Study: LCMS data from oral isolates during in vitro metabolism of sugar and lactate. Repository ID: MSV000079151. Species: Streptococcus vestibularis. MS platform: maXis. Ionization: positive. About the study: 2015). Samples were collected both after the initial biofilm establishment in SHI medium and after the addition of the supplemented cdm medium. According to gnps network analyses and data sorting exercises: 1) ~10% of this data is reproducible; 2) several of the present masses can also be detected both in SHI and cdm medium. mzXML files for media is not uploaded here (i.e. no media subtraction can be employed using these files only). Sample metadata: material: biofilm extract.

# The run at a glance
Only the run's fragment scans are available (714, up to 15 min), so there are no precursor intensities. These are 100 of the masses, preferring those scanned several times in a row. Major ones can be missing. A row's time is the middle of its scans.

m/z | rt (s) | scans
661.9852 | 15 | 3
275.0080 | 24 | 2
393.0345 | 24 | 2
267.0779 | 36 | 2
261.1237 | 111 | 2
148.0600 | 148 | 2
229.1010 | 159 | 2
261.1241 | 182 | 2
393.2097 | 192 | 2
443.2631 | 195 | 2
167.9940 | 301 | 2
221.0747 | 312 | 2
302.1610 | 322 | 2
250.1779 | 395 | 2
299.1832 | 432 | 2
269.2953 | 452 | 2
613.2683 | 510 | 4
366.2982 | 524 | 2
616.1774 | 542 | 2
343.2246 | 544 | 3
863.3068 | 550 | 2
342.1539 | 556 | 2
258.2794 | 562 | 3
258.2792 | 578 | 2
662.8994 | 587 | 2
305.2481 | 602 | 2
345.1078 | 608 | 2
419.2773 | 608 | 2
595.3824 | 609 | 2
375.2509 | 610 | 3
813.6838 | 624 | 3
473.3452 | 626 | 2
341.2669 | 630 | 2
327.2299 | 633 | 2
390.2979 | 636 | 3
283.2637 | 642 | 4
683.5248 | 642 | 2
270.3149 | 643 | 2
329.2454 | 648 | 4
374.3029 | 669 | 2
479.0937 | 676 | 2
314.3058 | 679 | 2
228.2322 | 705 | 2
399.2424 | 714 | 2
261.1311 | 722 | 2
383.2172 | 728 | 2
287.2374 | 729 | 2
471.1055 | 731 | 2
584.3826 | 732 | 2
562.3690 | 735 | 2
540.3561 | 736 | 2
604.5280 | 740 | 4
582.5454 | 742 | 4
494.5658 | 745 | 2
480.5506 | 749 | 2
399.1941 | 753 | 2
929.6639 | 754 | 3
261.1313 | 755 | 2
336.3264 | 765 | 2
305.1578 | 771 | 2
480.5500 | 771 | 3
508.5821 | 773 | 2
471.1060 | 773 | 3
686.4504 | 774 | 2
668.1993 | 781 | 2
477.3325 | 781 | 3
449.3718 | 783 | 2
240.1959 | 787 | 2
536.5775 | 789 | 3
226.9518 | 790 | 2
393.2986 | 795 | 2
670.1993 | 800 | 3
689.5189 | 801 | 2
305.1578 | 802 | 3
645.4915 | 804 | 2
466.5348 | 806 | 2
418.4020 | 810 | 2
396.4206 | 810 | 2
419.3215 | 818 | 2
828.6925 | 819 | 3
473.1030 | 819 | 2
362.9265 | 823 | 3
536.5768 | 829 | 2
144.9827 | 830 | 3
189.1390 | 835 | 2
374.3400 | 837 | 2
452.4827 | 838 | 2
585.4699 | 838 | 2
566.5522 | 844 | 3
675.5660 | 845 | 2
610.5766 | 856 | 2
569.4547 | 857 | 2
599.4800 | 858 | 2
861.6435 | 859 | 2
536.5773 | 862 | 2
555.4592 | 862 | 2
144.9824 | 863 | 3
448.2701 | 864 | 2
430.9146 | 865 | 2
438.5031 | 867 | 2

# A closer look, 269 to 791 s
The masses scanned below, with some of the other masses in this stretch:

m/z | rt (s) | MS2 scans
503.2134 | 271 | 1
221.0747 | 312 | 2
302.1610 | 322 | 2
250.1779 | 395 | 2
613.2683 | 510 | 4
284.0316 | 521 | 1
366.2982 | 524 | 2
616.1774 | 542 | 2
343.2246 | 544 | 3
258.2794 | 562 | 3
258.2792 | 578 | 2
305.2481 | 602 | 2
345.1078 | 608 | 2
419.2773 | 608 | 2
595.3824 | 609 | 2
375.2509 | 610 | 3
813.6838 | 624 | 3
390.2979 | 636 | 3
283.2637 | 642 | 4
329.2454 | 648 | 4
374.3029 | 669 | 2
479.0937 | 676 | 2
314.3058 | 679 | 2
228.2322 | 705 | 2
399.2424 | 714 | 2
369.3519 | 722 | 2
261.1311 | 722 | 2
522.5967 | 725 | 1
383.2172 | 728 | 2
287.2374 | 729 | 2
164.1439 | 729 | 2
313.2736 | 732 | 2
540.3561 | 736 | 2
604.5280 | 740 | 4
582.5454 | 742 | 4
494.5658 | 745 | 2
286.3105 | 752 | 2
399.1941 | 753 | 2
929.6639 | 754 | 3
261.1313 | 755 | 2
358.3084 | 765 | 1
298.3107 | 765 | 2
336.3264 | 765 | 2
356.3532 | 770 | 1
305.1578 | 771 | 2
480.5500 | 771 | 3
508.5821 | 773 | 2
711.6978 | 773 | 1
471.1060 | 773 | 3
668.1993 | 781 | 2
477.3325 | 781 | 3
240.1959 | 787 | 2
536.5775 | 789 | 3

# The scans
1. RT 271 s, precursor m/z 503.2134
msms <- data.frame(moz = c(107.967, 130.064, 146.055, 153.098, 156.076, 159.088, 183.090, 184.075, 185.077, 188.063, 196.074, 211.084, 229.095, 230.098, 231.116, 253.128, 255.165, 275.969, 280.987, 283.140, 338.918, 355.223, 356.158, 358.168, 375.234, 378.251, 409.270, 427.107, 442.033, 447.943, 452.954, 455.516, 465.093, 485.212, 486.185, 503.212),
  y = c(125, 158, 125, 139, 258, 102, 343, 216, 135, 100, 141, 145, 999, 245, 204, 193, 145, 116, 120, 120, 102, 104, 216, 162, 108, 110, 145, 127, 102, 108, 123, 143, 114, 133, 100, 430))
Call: Tentative formulas, best first: C28H31N4O3S+, score 0.11; C24H31N4O8+, score 0.09. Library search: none.

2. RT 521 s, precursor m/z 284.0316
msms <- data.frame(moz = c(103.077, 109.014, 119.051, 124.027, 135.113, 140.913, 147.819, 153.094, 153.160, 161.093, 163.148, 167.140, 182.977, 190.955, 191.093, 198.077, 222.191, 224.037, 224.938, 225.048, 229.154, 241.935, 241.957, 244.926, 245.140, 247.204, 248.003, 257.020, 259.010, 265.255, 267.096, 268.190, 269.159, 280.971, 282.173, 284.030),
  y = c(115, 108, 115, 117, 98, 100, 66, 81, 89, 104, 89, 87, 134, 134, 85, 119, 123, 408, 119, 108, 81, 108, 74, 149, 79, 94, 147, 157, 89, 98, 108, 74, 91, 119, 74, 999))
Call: Neutral losses: HCN to 257.020. No confident formula. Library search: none.

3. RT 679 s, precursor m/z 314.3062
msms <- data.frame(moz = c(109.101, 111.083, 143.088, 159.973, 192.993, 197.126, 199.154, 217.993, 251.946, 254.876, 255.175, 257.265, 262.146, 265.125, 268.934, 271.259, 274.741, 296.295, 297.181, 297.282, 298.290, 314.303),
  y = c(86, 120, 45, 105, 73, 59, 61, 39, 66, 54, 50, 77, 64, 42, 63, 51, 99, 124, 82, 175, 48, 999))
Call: Best ion formula, uncertain: C19H40NO2+.

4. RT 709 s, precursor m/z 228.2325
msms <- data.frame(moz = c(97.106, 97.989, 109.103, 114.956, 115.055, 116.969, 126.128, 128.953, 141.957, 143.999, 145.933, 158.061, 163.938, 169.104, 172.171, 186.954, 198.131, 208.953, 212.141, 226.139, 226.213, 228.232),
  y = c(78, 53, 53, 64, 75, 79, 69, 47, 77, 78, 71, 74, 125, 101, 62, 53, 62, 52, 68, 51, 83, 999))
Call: Best ion formula, uncertain: C14H30NO+. A better scan would help confirm this.

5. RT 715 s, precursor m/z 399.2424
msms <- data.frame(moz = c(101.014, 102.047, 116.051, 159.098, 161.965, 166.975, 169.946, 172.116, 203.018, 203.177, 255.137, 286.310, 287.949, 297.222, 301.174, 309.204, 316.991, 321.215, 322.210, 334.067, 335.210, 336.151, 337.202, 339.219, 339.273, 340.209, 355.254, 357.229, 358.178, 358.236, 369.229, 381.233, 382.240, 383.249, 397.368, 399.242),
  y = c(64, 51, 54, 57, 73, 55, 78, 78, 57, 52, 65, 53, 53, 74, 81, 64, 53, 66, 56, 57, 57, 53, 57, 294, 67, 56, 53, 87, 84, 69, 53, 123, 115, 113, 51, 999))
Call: Neutral losses: H2O to 381.233, C2H2O to 357.229, CO2 to 355.254, C2H4O2 to 339.219. Tentative formulas, best first: C19H35N4O3S+, score 0.11. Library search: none.

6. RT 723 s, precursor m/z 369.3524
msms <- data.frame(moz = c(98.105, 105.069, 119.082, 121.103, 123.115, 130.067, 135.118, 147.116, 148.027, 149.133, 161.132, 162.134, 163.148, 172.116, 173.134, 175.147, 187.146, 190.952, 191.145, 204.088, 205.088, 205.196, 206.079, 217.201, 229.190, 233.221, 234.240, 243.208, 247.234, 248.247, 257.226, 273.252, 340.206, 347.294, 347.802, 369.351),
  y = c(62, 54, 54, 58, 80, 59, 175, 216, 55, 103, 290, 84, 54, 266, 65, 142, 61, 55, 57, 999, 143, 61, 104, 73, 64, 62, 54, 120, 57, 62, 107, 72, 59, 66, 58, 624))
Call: Best ion formula, uncertain: C27H45+. A better scan would help confirm this.

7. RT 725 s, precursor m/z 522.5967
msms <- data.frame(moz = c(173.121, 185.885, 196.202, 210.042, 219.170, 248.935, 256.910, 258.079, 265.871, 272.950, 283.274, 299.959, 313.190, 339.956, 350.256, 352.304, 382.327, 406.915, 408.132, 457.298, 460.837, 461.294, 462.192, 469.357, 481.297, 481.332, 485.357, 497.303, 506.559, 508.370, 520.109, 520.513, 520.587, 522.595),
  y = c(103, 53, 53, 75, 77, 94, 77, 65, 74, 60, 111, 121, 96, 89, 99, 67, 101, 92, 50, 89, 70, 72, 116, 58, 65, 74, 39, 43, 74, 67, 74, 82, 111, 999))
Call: Best ion formula, uncertain: C36H76N+. A better scan would help confirm this.

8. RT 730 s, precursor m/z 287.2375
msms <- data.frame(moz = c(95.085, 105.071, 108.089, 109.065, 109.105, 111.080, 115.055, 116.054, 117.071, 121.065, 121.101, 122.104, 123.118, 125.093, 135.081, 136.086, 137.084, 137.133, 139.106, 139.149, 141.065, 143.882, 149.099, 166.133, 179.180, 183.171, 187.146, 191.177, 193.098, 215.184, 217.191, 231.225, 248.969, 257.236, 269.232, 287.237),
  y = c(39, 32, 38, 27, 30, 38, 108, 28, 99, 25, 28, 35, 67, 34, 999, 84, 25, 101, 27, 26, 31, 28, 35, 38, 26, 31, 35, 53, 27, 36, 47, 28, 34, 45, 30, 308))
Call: Ion C20H31O+, likely [M+H]+ of C20H30O; structure open. Estimated probability 0.82.
Peaks: 115.055 C9H7+ (C11H24O lost); 117.071 C9H9+ (C11H22O lost); 123.118 C9H15+ (C11H16O lost); 135.081 C9H11O+ (C11H20 lost); 137.133 C10H17+ (C10H14O lost); 287.237 precursor

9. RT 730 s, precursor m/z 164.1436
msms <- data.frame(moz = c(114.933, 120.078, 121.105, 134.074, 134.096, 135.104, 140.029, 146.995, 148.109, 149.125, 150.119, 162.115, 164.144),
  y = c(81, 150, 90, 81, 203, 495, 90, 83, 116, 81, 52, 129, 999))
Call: Ion formula C11H18N+; adduct and structure open. A better scan would help confirm this.

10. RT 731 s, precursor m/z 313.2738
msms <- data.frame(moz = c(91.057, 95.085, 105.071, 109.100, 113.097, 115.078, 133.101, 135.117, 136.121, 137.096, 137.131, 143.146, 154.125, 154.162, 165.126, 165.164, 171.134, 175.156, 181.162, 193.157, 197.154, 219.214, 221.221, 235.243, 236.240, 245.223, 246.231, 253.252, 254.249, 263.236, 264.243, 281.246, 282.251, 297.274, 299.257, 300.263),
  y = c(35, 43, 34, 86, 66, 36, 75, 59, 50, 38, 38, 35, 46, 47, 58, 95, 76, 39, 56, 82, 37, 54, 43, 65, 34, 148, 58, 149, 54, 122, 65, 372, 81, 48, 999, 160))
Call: Ion C19H37O3+, likely [M+H]+ of C19H36O3; structure open. Estimated probability 0.88.
Chance of each structure for C19H36O3 [M+H]+: Methyl 10-oxooctadecanoate, CCCCCCCCC(=O)CCCCCCCCC(=O)OC, p=0.44; other, p=0.56
Peaks: 95.085 C7H11+; 109.100 C8H13+; 113.097 C7H13O+; 133.101 C10H13+; 135.117 C10H15+; 165.126 C11H17O+; 165.164 C12H21+ (C7H16O3 lost); 235.243 C17H31+ (C2H6O3 lost); 245.223 C18H29+; 253.252 C17H33O+ (C2H4O2 lost); 263.236 C18H31O+; 281.246 C18H33O2+ (CH4O lost); 299.257 C18H35O3+ (CH2 lost)

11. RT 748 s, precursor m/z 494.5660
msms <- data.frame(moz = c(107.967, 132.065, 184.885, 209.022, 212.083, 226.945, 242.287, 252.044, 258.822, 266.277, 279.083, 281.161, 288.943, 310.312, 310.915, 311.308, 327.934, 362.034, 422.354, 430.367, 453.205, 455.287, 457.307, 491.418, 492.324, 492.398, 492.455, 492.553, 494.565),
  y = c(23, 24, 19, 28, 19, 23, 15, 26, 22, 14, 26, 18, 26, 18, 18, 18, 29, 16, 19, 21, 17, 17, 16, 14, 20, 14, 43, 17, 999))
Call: Best ion formula, uncertain: C34H72N+. A better scan would help confirm this.

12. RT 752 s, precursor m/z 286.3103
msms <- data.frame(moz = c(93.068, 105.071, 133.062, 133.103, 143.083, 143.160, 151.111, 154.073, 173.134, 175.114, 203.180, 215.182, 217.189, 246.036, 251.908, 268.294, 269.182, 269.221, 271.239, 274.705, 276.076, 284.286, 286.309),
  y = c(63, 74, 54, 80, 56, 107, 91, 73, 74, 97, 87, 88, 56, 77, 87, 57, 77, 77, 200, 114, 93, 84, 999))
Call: Best ion formula, uncertain: C18H40NO+. A better scan would help confirm this.

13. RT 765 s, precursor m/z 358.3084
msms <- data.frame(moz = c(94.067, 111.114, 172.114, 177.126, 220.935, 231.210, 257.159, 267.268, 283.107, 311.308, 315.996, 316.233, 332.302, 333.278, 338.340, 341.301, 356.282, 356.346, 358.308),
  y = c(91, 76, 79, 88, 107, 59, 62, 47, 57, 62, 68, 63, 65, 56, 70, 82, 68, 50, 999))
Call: Best ion formula, uncertain: C22H41NNaO+. Another ion of the same compound would help confirm this.

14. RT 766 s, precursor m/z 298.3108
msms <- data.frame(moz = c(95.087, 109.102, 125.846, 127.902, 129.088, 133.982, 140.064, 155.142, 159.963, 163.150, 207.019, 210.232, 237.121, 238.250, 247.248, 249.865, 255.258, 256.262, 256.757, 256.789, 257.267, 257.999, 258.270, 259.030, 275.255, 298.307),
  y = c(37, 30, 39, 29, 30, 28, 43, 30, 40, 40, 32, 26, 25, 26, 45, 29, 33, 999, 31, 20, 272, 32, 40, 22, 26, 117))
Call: Ion C19H40NO+, likely [M+H]+ of C19H39NO; structure open. A better scan would help confirm this. Estimated probability 0.80.
Chance of each structure for C19H39NO [M+H]+: Palmitoylisopropylamide, CCCCCCCCCCCCCCCC(=O)NC(C)C, p=0.11; other, p=0.89
Peaks: 256.262 C16H34NO+ (C3H6 lost); 298.307 precursor

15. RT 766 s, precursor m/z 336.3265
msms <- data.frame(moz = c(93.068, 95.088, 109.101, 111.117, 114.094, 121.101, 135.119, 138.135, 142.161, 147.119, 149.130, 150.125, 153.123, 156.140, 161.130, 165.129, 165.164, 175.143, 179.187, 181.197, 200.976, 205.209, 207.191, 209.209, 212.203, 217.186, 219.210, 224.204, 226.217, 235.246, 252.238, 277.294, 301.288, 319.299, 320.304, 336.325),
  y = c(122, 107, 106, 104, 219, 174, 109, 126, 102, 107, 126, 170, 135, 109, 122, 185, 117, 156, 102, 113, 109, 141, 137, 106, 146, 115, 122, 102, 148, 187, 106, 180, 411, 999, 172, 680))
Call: Best ion formula, uncertain: C22H42NO+. A better scan would help confirm this.

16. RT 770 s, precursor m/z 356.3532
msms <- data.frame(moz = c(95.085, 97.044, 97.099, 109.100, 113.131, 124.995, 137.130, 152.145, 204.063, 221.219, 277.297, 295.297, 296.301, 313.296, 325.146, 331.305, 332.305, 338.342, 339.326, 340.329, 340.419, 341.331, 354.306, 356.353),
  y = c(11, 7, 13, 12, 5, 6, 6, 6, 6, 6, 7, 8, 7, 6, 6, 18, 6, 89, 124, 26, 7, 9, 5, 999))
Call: Tentative: Arachidoyl Ethanolamide (C22H45NO2, [M+H]+), CCCCCCCCCCCCCCCCCCCC(=O)NCCO, or a close isomer. Shorthand NAE 20:0. Chain, branch and double-bond positions are not determined.
Peaks: 95.085 C7H11+; 109.100 C8H13+; 295.297 C20H39O+ (C2H7NO lost); 338.342 C22H44NO+ (H2O lost); 339.326 C22H43O2+ (NH3 lost); 356.353 precursor

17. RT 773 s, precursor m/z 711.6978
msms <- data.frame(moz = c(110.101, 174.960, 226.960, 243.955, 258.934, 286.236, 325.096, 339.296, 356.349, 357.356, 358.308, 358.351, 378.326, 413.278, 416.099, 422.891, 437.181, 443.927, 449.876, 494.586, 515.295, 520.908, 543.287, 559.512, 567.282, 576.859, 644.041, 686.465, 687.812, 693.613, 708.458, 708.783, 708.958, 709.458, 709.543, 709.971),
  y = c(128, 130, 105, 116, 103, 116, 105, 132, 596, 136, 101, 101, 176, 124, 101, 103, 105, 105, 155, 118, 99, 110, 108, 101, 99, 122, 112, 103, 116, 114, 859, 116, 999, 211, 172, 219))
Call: Appears at about the same time as scan 16, and the two masses fit one molecule, C22H45NO2, as [M+H]+ there and [2M+H]+ here. So this ion is probably C44H91N2O4+.

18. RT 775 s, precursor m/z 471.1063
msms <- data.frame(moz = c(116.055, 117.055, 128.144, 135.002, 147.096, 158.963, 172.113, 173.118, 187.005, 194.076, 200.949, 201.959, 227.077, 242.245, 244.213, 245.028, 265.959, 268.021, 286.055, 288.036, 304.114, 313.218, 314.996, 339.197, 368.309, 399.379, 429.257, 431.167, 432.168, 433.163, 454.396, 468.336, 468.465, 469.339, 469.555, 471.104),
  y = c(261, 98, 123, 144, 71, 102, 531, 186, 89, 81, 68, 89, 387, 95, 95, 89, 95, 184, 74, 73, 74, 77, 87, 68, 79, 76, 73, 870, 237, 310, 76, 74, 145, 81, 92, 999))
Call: Neutral losses: C8H13NO5 to 268.021. By mass alone: 128.144 C8H18N+. No confident formula. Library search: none.

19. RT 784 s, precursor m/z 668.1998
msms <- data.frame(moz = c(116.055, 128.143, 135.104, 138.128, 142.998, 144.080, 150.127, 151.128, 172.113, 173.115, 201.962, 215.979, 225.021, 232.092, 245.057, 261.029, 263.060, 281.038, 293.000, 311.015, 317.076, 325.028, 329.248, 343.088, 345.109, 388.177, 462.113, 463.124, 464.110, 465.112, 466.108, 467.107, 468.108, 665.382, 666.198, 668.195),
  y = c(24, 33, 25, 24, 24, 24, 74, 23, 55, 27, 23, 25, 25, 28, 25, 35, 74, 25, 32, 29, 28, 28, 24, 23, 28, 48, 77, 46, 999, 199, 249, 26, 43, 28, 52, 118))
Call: Tentative formulas, best first: C33H34NO14+, score 0.10. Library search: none.

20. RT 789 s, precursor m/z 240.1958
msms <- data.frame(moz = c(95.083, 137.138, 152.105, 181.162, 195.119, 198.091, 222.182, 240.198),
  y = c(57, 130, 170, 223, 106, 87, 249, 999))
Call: Best ion formula, uncertain: C14H26NO2+. A better scan would help confirm this.

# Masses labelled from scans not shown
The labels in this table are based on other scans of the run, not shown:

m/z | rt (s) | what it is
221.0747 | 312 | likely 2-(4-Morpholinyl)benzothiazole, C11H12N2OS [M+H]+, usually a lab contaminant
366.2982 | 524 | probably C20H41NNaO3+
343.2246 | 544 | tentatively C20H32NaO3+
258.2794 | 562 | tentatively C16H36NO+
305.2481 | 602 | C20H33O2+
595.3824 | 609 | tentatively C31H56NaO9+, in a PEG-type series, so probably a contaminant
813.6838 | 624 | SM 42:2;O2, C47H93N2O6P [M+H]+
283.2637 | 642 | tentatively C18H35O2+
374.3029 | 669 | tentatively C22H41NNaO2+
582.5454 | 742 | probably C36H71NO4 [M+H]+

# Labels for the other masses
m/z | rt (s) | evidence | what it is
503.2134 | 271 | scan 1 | unknown
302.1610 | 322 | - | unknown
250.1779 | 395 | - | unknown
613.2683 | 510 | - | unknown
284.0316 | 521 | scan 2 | unknown
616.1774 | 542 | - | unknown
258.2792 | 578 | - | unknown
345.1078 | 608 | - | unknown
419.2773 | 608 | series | likely an ethoxylated polymer, one of a series with steps of C2H4O
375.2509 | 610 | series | likely an ethoxylated polymer, one of a series with steps of C2H4O
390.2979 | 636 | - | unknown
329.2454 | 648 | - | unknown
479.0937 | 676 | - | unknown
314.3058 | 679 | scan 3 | tentatively C19H40NO2+
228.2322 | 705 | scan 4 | tentatively C14H30NO+
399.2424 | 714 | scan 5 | unknown
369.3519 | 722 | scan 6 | tentatively C27H45+
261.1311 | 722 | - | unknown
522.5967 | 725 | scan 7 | tentatively C36H76N+
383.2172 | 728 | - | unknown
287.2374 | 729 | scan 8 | probably C20H30O [M+H]+
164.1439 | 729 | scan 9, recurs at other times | probably C11H18N+ (perhaps background, or a peak's tail)
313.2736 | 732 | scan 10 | probably C19H36O3 [M+H]+
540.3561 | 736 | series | likely an ethoxylated polymer, one of a series with steps of C2H4O
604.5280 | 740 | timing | probably [M+Na]+ of the molecule that gives 582.5454 (C36H71NO4)
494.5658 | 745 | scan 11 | tentatively C34H72N+
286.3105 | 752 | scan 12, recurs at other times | tentatively C18H40NO+ (perhaps background, or a peak's tail)
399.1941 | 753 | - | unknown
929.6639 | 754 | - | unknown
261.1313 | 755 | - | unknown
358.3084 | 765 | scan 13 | tentatively C22H41NNaO+
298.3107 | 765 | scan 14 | probably C19H39NO [M+H]+
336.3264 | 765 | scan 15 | tentatively C22H42NO+
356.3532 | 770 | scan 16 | tentatively Arachidoyl Ethanolamide or an isomer, C22H45NO2 [M+H]+
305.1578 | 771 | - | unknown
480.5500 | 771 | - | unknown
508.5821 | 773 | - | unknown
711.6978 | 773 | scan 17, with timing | probably [2M+H]+ of the molecule that gives 356.3532 (tentatively Arachidoyl Ethanolamide or an isomer)
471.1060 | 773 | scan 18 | unknown
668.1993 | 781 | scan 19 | unknown
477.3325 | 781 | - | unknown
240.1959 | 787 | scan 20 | tentatively C14H26NO2+
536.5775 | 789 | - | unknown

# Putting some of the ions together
- At 742 s, 2 masses probably come from one molecule, C36H71NO4: 582.5454 [M+H]+ and 604.5280 [M+Na]+.
- At 770 s, 2 masses probably come from one molecule, tentatively Arachidoyl Ethanolamide or an isomer (C22H45NO2): 356.3532 [M+H]+ and 711.6978 [2M+H]+.